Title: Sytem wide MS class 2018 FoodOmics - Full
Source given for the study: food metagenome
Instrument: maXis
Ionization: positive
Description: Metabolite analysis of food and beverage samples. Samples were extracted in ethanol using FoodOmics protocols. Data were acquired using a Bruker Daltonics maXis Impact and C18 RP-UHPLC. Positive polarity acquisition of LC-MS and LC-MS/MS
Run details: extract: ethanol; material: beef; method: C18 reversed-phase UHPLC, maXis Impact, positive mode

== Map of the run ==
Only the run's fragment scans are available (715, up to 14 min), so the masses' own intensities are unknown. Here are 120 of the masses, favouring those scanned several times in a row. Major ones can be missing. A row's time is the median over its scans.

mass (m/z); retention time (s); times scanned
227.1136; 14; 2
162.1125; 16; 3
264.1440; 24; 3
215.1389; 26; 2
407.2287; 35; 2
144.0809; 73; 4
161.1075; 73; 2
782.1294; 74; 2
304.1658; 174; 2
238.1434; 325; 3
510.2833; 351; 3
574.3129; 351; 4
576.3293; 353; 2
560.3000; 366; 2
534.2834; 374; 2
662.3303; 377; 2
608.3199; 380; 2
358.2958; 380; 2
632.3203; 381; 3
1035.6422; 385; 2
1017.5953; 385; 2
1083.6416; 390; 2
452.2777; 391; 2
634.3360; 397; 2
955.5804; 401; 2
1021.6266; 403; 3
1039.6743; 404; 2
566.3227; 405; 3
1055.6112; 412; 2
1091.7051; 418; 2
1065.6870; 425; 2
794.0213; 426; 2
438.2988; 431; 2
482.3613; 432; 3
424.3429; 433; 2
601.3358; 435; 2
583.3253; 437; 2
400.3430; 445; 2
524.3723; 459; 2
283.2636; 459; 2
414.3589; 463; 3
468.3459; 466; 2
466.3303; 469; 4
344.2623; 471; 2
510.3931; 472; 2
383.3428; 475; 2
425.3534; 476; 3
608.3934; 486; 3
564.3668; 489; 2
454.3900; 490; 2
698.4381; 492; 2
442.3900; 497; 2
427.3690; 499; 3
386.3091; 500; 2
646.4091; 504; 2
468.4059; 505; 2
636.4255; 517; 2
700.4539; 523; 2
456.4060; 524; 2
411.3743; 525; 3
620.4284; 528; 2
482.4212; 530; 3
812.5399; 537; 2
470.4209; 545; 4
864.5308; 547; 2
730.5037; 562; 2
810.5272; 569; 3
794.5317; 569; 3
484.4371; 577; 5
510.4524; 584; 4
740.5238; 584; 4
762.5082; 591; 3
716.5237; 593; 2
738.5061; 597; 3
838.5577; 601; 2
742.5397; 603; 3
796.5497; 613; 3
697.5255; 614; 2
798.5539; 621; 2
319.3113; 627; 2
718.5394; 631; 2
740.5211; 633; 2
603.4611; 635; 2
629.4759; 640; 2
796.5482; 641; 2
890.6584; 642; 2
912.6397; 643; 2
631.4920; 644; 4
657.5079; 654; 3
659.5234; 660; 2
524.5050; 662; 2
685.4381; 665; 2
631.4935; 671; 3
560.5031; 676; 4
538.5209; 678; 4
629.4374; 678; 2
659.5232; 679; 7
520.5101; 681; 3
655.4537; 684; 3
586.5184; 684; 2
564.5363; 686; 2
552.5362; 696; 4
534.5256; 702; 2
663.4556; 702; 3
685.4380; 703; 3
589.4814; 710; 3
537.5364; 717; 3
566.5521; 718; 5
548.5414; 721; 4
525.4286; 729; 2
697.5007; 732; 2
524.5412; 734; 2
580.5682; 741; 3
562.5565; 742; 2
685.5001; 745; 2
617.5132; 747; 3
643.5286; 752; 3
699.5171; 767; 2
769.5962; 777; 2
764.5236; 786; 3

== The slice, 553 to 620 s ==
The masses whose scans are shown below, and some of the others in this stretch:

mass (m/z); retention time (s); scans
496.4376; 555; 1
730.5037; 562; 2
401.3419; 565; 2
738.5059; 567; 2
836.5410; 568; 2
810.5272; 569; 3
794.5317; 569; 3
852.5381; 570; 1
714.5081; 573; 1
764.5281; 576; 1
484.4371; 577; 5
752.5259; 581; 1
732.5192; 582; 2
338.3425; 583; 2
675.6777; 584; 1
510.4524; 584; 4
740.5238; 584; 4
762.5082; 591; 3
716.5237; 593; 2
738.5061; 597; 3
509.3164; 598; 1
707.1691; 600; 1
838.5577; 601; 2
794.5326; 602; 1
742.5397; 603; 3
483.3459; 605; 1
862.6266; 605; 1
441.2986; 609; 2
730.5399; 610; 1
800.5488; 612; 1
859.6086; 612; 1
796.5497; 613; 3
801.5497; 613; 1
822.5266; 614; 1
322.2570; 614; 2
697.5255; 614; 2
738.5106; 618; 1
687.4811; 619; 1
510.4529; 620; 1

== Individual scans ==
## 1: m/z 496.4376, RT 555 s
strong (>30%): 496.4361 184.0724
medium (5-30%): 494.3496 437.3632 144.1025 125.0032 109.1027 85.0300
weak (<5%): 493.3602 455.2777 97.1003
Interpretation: Fragments are those of a acylcarnitine. Mass fits CAR 23:1, C30H57NO4, as [M+H]+. The chain is known only by its carbons and double bonds.
Peak formulas, by exact mass:
  496.4361: C30H58NO4+ (precursor)
  437.3632: C27H49O4+ (loss of C3H9N)
  144.1025: C7H14NO2+

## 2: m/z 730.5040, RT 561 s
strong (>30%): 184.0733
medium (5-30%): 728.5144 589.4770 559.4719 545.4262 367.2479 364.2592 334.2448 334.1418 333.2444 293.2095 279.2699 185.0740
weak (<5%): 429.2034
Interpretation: Best ion formula, uncertain: C39H73NO9P+. Estimated probability 0.86. Class: Glycerophospholipids.
Peak formulas, by exact mass:
  589.4770: C37H66O3P+
  559.4719: C36H63O4+
  545.4262: C37H55NO2+•
  429.2034: C21H34O7P+
  367.2479: C21H35O5+
  334.1418: C14H25NO6P+
  333.2444: C21H33O3+
  279.2699: C19H35O+

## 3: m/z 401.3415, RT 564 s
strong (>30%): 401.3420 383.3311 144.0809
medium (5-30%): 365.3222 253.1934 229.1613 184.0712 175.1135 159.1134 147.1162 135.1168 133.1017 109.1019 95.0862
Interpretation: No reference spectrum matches. No formula scored well. Losses from the precursor: H2O to 383.3311. Low-mass fragments fit 159.1134 C7H15N2O2+, 144.0809 C10H10N+, 135.1168 C10H15+, 133.1017 C10H13+, 109.1019 C8H13+, 95.0862 C7H11+.

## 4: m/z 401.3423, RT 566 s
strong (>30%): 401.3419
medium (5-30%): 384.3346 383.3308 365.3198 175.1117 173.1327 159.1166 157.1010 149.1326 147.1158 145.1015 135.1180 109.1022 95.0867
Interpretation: C27H45O2+; most likely C27H44O2 as [M+H]+. No structure assigned. Estimated probability 0.96.
Ranked candidates for C27H44O2 [M+H]+:
  7-Oxocholesterol, CC(C)CCCC(C)C1CCC2C3C(=O)C=C4CC(O)CCC4(C)C3CCC12C, p=0.07
  CC(C)CCCC(C)C1CCC2C3C(C=O)=C4CC(O)CCC4(C)C3CCC12C, p=0.03
  other, p=0.90
Peak formulas, by exact mass:
  401.3419: C27H45O2+ (precursor)
  383.3308: C27H43O+ (loss of H2O)
  365.3198: C27H41+ (loss of 2 H2O)
  175.1117: C12H15O+
  173.1327: C13H17+
  159.1166: C12H15+
  157.1010: C12H13+
  149.1326: C11H17+
  145.1015: C11H13+
  135.1180: C10H15+
  109.1022: C8H13+
  95.0867: C7H11+

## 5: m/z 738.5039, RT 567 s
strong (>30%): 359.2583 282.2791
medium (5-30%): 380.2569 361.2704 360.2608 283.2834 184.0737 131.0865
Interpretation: Ion formula C41H73NO8P+; adduct and structure open. Estimated probability 0.96.
Peak formulas, by exact mass:
  380.2569: C18H39NO5P+
  359.2583: C23H35O3+
  282.2791: C18H36NO+
  131.0865: C10H11+

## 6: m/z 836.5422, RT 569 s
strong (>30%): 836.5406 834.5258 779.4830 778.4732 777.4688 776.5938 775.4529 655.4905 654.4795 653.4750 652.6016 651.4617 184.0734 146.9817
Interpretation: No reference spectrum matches. No formula scored well. Losses from the precursor: C3H9N to 777.4688.

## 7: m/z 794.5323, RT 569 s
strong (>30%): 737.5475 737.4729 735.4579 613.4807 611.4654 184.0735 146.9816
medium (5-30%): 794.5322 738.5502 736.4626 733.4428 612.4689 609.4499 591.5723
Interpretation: Best ion formula, uncertain: C42H78NNaO9P+. Estimated probability 0.76. Class: Glycerophospholipids.
Peak formulas, by exact mass:
  794.5322: C42H78NNaO9P+ (precursor)
  737.4729: C39H71NaO9P+ (loss of C3H7N)
  735.4579: C39H69NaO9P+ (loss of C3H9N)
  146.9816: C2H5NaO4P+

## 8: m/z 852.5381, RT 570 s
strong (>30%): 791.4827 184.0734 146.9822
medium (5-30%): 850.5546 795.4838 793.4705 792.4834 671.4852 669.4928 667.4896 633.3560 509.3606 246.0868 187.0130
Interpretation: Best ion formula, uncertain: C46H79NO11P+. Estimated probability 0.56.
Peak formulas, by exact mass:
  795.4838: C43H72O11P+ (loss of C3H7N)
  793.4705: C43H70O11P+ (loss of C3H9N)
  671.4852: C34H72O10P+
  633.3560: C35H54O8P+
  509.3606: C26H54O7P+

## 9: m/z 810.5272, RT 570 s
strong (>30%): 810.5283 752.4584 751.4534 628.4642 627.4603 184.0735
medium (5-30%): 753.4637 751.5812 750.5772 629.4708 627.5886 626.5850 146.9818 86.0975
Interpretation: Best ion formula, uncertain: C44H77NO10P+. This scan alone may not settle the call. Estimated probability 0.70.
Peak formulas, by exact mass:
  810.5283: C44H77NO10P+ (precursor)
  751.4534: C41H68O10P+ (loss of C3H9N)
  629.4708: C39H66O4P+
  627.4603: C32H68O9P+
  86.0975: C5H12N+

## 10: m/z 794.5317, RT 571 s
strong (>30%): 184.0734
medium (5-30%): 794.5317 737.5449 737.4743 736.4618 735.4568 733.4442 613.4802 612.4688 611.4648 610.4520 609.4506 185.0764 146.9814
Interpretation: Best ion formula, uncertain: C42H78NNaO9P+. This scan alone may not settle the call. Estimated probability 0.75.
Peak formulas, by exact mass:
  794.5317: C42H78NNaO9P+ (precursor)
  737.4743: C39H71NaO9P+ (loss of C3H7N)
  735.4568: C39H69NaO9P+ (loss of C3H9N)
  146.9814: C2H5NaO4P+

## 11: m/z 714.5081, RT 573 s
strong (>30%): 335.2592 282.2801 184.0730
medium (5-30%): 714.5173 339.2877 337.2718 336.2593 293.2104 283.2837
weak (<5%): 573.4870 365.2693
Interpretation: Ion formula C39H73NO8P+; adduct and structure open. Estimated probability 0.92.
Peak formulas, by exact mass:
  573.4870: C37H65O4+
  365.2693: C22H37O4+
  335.2592: C21H35O3+
  293.2104: C18H29O3+
  282.2801: C18H36NO+

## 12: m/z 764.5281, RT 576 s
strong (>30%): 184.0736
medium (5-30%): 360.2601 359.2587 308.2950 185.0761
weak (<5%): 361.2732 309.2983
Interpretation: The ion is best explained as C43H75NO8P+.
Peak formulas, by exact mass:
  361.2732: C23H37O3+
  359.2587: C23H35O3+
  308.2950: C20H38NO+

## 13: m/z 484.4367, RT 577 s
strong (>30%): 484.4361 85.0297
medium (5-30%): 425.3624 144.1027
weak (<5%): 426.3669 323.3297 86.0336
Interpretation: Lipid: CAR 22:0 (C29H57NO4, [M+H]+). The spectrum gives chain length, not branching or attachment site.
Peak formulas, by exact mass:
  484.4361: C29H58NO4+ (precursor)
  425.3624: C26H49O4+ (loss of C3H9N)
  144.1027: C7H14NO2+

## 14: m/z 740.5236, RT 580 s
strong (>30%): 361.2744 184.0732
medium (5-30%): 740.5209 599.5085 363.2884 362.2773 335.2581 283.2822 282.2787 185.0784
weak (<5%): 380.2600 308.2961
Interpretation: Ion formula C41H75NO8P+; adduct and structure open. Estimated probability 0.97.
Peak formulas, by exact mass:
  740.5209: C41H75NO8P+ (precursor)
  380.2600: C25H34NO2+
  361.2744: C23H37O3+
  335.2581: C21H35O3+
  308.2961: C20H38NO+
  282.2787: C18H36NO+

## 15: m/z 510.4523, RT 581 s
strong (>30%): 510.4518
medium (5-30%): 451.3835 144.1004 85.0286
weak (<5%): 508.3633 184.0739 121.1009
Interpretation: C31H60NO4+; most likely C31H60NO4 as [M]+. No structure assigned. Estimated probability 0.95.
Peak formulas, by exact mass:
  510.4518: C31H60NO4+ (precursor)
  121.1009: C9H13+
  85.0286: C4H5O2+

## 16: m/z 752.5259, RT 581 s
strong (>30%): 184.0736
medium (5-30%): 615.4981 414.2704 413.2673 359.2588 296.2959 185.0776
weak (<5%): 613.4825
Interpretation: [M+H]+ of PC 34:5, C42H74NO8P (rule-based lipid annotation).
Peak formulas, by exact mass:
  615.4981: C39H67O5+
  413.2673: C19H42O7P+
  359.2588: C23H35O3+
  296.2959: C19H38NO+

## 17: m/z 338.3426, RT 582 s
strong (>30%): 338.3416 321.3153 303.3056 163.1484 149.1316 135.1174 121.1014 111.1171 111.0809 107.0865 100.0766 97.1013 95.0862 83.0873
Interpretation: Ion formula C22H44NO+; adduct and structure open. Estimated probability 1.00.
Peak formulas, by exact mass:
  338.3416: C22H44NO+ (precursor)
  321.3153: C22H41O+ (loss of NH3)
  303.3056: C22H39+ (loss of H2O + NH3)
  163.1484: C12H19+
  135.1174: C10H15+
  121.1014: C9H13+
  111.1171: C8H15+
  111.0809: C7H11O+
  107.0865: C8H11+
  100.0766: C5H10NO+
  97.1013: C7H13+
  95.0862: C7H11+

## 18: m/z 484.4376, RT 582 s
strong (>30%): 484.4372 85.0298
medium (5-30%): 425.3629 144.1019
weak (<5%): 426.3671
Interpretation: [M+H]+ of CAR 22:0, C29H57NO4 (rule-based lipid annotation). The spectrum gives chain length, not branching or attachment site.
Peak formulas, by exact mass:
  484.4372: C29H58NO4+ (precursor)
  425.3629: C26H49O4+ (loss of C3H9N)
  144.1019: C7H14NO2+

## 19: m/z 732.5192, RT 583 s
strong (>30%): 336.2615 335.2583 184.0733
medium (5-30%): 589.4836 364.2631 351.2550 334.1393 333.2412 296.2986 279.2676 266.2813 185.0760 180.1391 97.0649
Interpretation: C39H75NO9P+; most likely C39H74NO9P as [M+H]+. No structure assigned. Estimated probability 0.78.
Peak formulas, by exact mass:
  589.4836: C37H65O5+
  351.2550: C21H35O4+
  335.2583: C21H35O3+
  279.2676: C19H35O+
  180.1391: C11H18NO+
  97.0649: C6H9O+

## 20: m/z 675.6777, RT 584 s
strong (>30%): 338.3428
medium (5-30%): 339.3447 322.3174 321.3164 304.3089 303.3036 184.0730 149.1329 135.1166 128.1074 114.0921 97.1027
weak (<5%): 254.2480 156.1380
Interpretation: Ion formula C44H87N2O2+; adduct and structure open. Estimated probability 0.99.
Peak formulas, by exact mass:
  338.3428: C22H44NO+
  321.3164: C22H41O+
  254.2480: C16H32NO+
  156.1380: C9H18NO+
  149.1329: C11H17+
  135.1166: C10H15+
  128.1074: C7H14NO+
  114.0921: C6H12NO+

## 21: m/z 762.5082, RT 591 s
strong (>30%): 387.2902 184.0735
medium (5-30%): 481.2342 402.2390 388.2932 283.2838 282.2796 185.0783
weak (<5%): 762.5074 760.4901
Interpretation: Best ion formula, uncertain: C43H73NO8P+. Estimated probability 0.88.
Peak formulas, by exact mass:
  762.5074: C43H73NO8P+ (precursor)
  481.2342: C25H38O7P+
  387.2902: C25H39O3+
  282.2796: C18H36NO+

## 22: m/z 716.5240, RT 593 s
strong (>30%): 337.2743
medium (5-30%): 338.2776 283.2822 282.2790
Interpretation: [M+H]+ of C39H74NO8P; a weak lead is CCCCCC=CCC=CCCCCCCCC(=O)OCC(O)COP(=O)(O)OCCNC(=O)CCCCCCCCCCCCCCC or something close to it. Estimated probability 0.63.
Peak formulas, by exact mass:
  337.2743: C21H37O3+
  282.2790: C18H36NO+

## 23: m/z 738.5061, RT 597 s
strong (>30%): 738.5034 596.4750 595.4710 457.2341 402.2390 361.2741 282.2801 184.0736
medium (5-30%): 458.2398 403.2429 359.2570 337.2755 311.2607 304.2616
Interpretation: Comes out with scan 22, and the two masses fit one molecule, C39H74NO8P, as [M+H]+ there and [M+Na]+ here. That would make the ion C39H74NNaO8P+.
Peak formulas, by exact mass:
  738.5034: C39H74NNaO8P+ (precursor)
  402.2390: C18H38NNaO5P+
  361.2741: C23H37O3+
  359.2570: C21H36NaO3+
  337.2755: C21H37O3+
  311.2607: C22H33N+•
  304.2616: C18H35NNaO+
  282.2801: C18H36NO+

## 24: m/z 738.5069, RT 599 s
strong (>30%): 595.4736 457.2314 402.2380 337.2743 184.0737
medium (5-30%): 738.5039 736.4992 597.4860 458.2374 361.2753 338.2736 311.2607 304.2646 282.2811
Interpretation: Elutes with scan 22, and together they fit one molecule, C39H74NO8P, as [M+H]+ there and [M+Na]+ here. From this scan alone: Best ion formula, uncertain: C41H73NO8P+. Estimated probability 0.76.
Peak formulas, by exact mass:
  361.2753: C23H37O3+
  337.2743: C21H37O3+
  311.2607: C22H33N+•
  304.2646: C20H34NO+
  282.2811: C18H36NO+

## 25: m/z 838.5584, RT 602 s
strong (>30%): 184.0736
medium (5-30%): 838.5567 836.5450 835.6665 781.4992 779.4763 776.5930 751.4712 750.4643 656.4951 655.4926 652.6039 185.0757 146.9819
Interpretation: Likely the lipid PC 38:6;O2 (C46H80NO10P, [M+H]+). Estimated probability 0.76.
Peak formulas, by exact mass:
  838.5567: C46H81NO10P+ (precursor)
  652.6039: C44H78NO2+

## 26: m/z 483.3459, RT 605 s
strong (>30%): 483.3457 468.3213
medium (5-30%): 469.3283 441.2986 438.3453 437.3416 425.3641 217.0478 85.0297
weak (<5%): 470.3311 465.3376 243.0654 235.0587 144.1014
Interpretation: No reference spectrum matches. No formula scored well. Losses from the precursor: C3H6 to 441.2986, CH2O2 to 437.3416.

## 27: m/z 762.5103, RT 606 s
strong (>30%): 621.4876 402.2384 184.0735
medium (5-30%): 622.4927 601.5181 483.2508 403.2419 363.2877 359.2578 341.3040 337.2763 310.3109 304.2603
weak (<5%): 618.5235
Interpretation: Best ion formula, uncertain: C43H73NO8P+. Estimated probability 0.59. Class: Glycerophospholipids.
Peak formulas, by exact mass:
  601.5181: C39H69O4+
  483.2508: C25H40O7P+
  359.2578: C23H35O3+
  310.3109: C20H40NO+

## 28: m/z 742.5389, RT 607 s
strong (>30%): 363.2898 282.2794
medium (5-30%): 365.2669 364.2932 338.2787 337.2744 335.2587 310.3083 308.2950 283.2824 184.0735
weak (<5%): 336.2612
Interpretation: C41H77NO8P+; most likely C41H76NO8P as [M+H]+. No structure assigned. Estimated probability 0.92. Class: Glycerophospholipids.
Peak formulas, by exact mass:
  363.2898: C23H39O3+
  337.2744: C21H37O3+
  335.2587: C21H35O3+
  308.2950: C20H38NO+
  282.2794: C18H36NO+

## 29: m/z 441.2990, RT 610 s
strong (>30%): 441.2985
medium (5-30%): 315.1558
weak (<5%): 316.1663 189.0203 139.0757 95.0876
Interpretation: Ion formula C26H42NaO4+; adduct and structure open. This scan alone may not settle the call.

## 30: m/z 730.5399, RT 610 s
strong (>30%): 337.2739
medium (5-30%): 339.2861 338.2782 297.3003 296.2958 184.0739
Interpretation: [M+H]+ of C40H76NO8P; a weak lead is CCCCCC=CCC=CCCCCCCCC(=O)OCC(O)COP(=O)(O)OCCNC(=O)CCCCCCCCCCCCCCCC or something close to it. Estimated probability 0.61.
Peak formulas, by exact mass:
  337.2739: C21H37O3+
  296.2958: C19H38NO+

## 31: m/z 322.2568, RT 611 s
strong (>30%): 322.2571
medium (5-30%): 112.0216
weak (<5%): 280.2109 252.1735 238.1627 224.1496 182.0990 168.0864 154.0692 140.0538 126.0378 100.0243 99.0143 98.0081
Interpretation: C20H36NS+; most likely C20H35NS as [M+H]+. No structure assigned. Estimated probability 0.86.
Ranked candidates for C20H35NS [M+H]+:
  CCCCCCCCC=CCCCCCCCc1nccs1 (in silico), p=0.20
  other, p=0.80
Peak formulas, by exact mass:
  322.2571: C20H36NS+ (precursor)
  280.2109: C17H30NS+ (loss of C3H6)
  238.1627: C14H24NS+ (loss of C6H12)
  154.0692: C8H12NS+
  140.0538: C7H10NS+
  126.0378: C6H8NS+
  112.0216: C5H6NS+

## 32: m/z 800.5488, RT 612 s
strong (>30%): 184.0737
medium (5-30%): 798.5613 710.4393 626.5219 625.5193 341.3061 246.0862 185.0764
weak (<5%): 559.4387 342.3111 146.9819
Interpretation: Best ion formula, uncertain: C43H79NO10P+. Estimated probability 0.59.
Peak formulas, by exact mass:
  559.4387: C35H59O5+
  341.3061: C21H41O3+

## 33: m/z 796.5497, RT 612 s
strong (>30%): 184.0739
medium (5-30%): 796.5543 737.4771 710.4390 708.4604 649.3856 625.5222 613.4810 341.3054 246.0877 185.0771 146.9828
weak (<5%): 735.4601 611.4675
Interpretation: Likely the lipid PC 36:5;O (C44H78NO9P, [M+H]+). Estimated probability 0.77.
Peak formulas, by exact mass:
  796.5543: C44H79NO9P+ (precursor)
  737.4771: C41H70O9P+ (loss of C3H9N)
  710.4390: C38H65NO9P+ (loss of C6H14)
  708.4604: C39H67NO8P+ (loss of C5H12O)
  625.5222: C41H69O4+
  613.4810: C32H70O8P+
  341.3054: C21H41O3+

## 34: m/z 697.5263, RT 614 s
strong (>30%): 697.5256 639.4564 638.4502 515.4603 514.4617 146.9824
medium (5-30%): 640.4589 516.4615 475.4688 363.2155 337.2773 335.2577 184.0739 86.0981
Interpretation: C37H75N2NaO6P+; most likely C37H75N2O6P as [M+Na]+. No structure assigned. Estimated probability 0.98. Class: Sphingolipids.
Peak formulas, by exact mass:
  697.5256: C37H75N2NaO6P+ (precursor)
  146.9824: C2H5NaO4P+

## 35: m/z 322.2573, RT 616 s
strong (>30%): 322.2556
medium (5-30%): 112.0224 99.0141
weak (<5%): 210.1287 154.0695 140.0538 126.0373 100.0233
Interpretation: C20H36NS+; most likely C20H35NS as [M+H]+. No structure assigned. Estimated probability 0.88.
Ranked candidates for C20H35NS [M+H]+:
  CCCCCCCCC=CCCCCCCCc1nccs1 (in silico), p=0.20
  other, p=0.80
Peak formulas, by exact mass:
  322.2556: C20H36NS+ (precursor)
  154.0695: C8H12NS+
  140.0538: C7H10NS+
  126.0373: C6H8NS+
  112.0224: C5H6NS+

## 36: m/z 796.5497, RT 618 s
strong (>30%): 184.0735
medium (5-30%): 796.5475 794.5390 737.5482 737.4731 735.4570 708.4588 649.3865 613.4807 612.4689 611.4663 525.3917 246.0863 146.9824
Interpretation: C44H79NO9P+; most likely C44H78NO9P as [M+H]+. No structure assigned. Estimated probability 0.91.
Peak formulas, by exact mass:
  796.5475: C44H79NO9P+ (precursor)
  737.5482: C43H78O7P+ (loss of CHNO2)
  708.4588: C39H67NO8P+ (loss of C5H12O)
  613.4807: C32H70O8P+
  612.4689: C39H65O3P+•
  525.3917: C27H58O7P+

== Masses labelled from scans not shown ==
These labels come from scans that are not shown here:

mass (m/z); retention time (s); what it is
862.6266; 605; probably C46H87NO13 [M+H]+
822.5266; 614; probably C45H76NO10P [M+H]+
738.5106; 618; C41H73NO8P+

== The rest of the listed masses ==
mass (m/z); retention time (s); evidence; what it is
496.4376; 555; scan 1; CAR 23:1, C30H57NO4 [M+H]+
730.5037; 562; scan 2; tentatively C39H73NO9P+
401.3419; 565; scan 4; probably C27H44O2 [M+H]+
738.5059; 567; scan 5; C41H73NO8P+
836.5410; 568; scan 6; unknown
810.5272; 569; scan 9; tentatively C44H77NO10P+
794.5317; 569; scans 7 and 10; tentatively C42H78NNaO9P+
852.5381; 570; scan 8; tentatively C46H79NO11P+
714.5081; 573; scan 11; C39H73NO8P+
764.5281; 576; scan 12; C43H75NO8P+
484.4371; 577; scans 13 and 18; CAR 22:0, C29H57NO4 [M+H]+
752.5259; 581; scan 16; PC 34:5, C42H74NO8P [M+H]+
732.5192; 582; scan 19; probably C39H74NO9P [M+H]+
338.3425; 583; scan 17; C22H44NO+
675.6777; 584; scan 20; C44H87N2O2+
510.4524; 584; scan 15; probably C31H60NO4 [M]+
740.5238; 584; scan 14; C41H75NO8P+
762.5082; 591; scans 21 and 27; tentatively C43H73NO8P+
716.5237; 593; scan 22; tentatively CCCCCC=CCC=CCCCCCCCC(=O)OCC(O)COP(=O)(O)OCCNC(=O)CCCCCCCCCCCCCCC or an isomer, C39H74NO8P [M+H]+
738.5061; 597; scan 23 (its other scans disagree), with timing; probably [M+Na]+ of the molecule that gives 716.5237 (C39H74NO8P)
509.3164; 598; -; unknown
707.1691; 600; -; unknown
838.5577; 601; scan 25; likely PC 38:6;O2, C46H80NO10P [M+H]+
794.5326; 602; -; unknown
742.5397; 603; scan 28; probably C41H76NO8P [M+H]+
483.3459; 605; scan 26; unknown
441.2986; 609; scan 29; probably C26H42NaO4+
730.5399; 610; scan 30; tentatively CCCCCC=CCC=CCCCCCCCC(=O)OCC(O)COP(=O)(O)OCCNC(=O)CCCCCCCCCCCCCCCC or an isomer, C40H76NO8P [M+H]+
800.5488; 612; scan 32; tentatively C43H79NO10P+
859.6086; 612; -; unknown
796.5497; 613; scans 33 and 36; likely PC 36:5;O, C44H78NO9P [M+H]+
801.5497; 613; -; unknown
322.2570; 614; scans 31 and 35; probably C20H35NS [M+H]+
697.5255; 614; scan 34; probably C37H75N2O6P [M+Na]+
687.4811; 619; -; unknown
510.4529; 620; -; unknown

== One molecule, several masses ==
- At 593 s, 2 masses probably come from one molecule, tentatively CCCCCC=CCC=CCCCCCCCC(=O)OCC(O)COP(=O)(O)OCCNC(=O)CCCCCCCCCCCCCCC or an isomer (C39H74NO8P): 716.5237 [M+H]+ and 738.5061 [M+Na]+.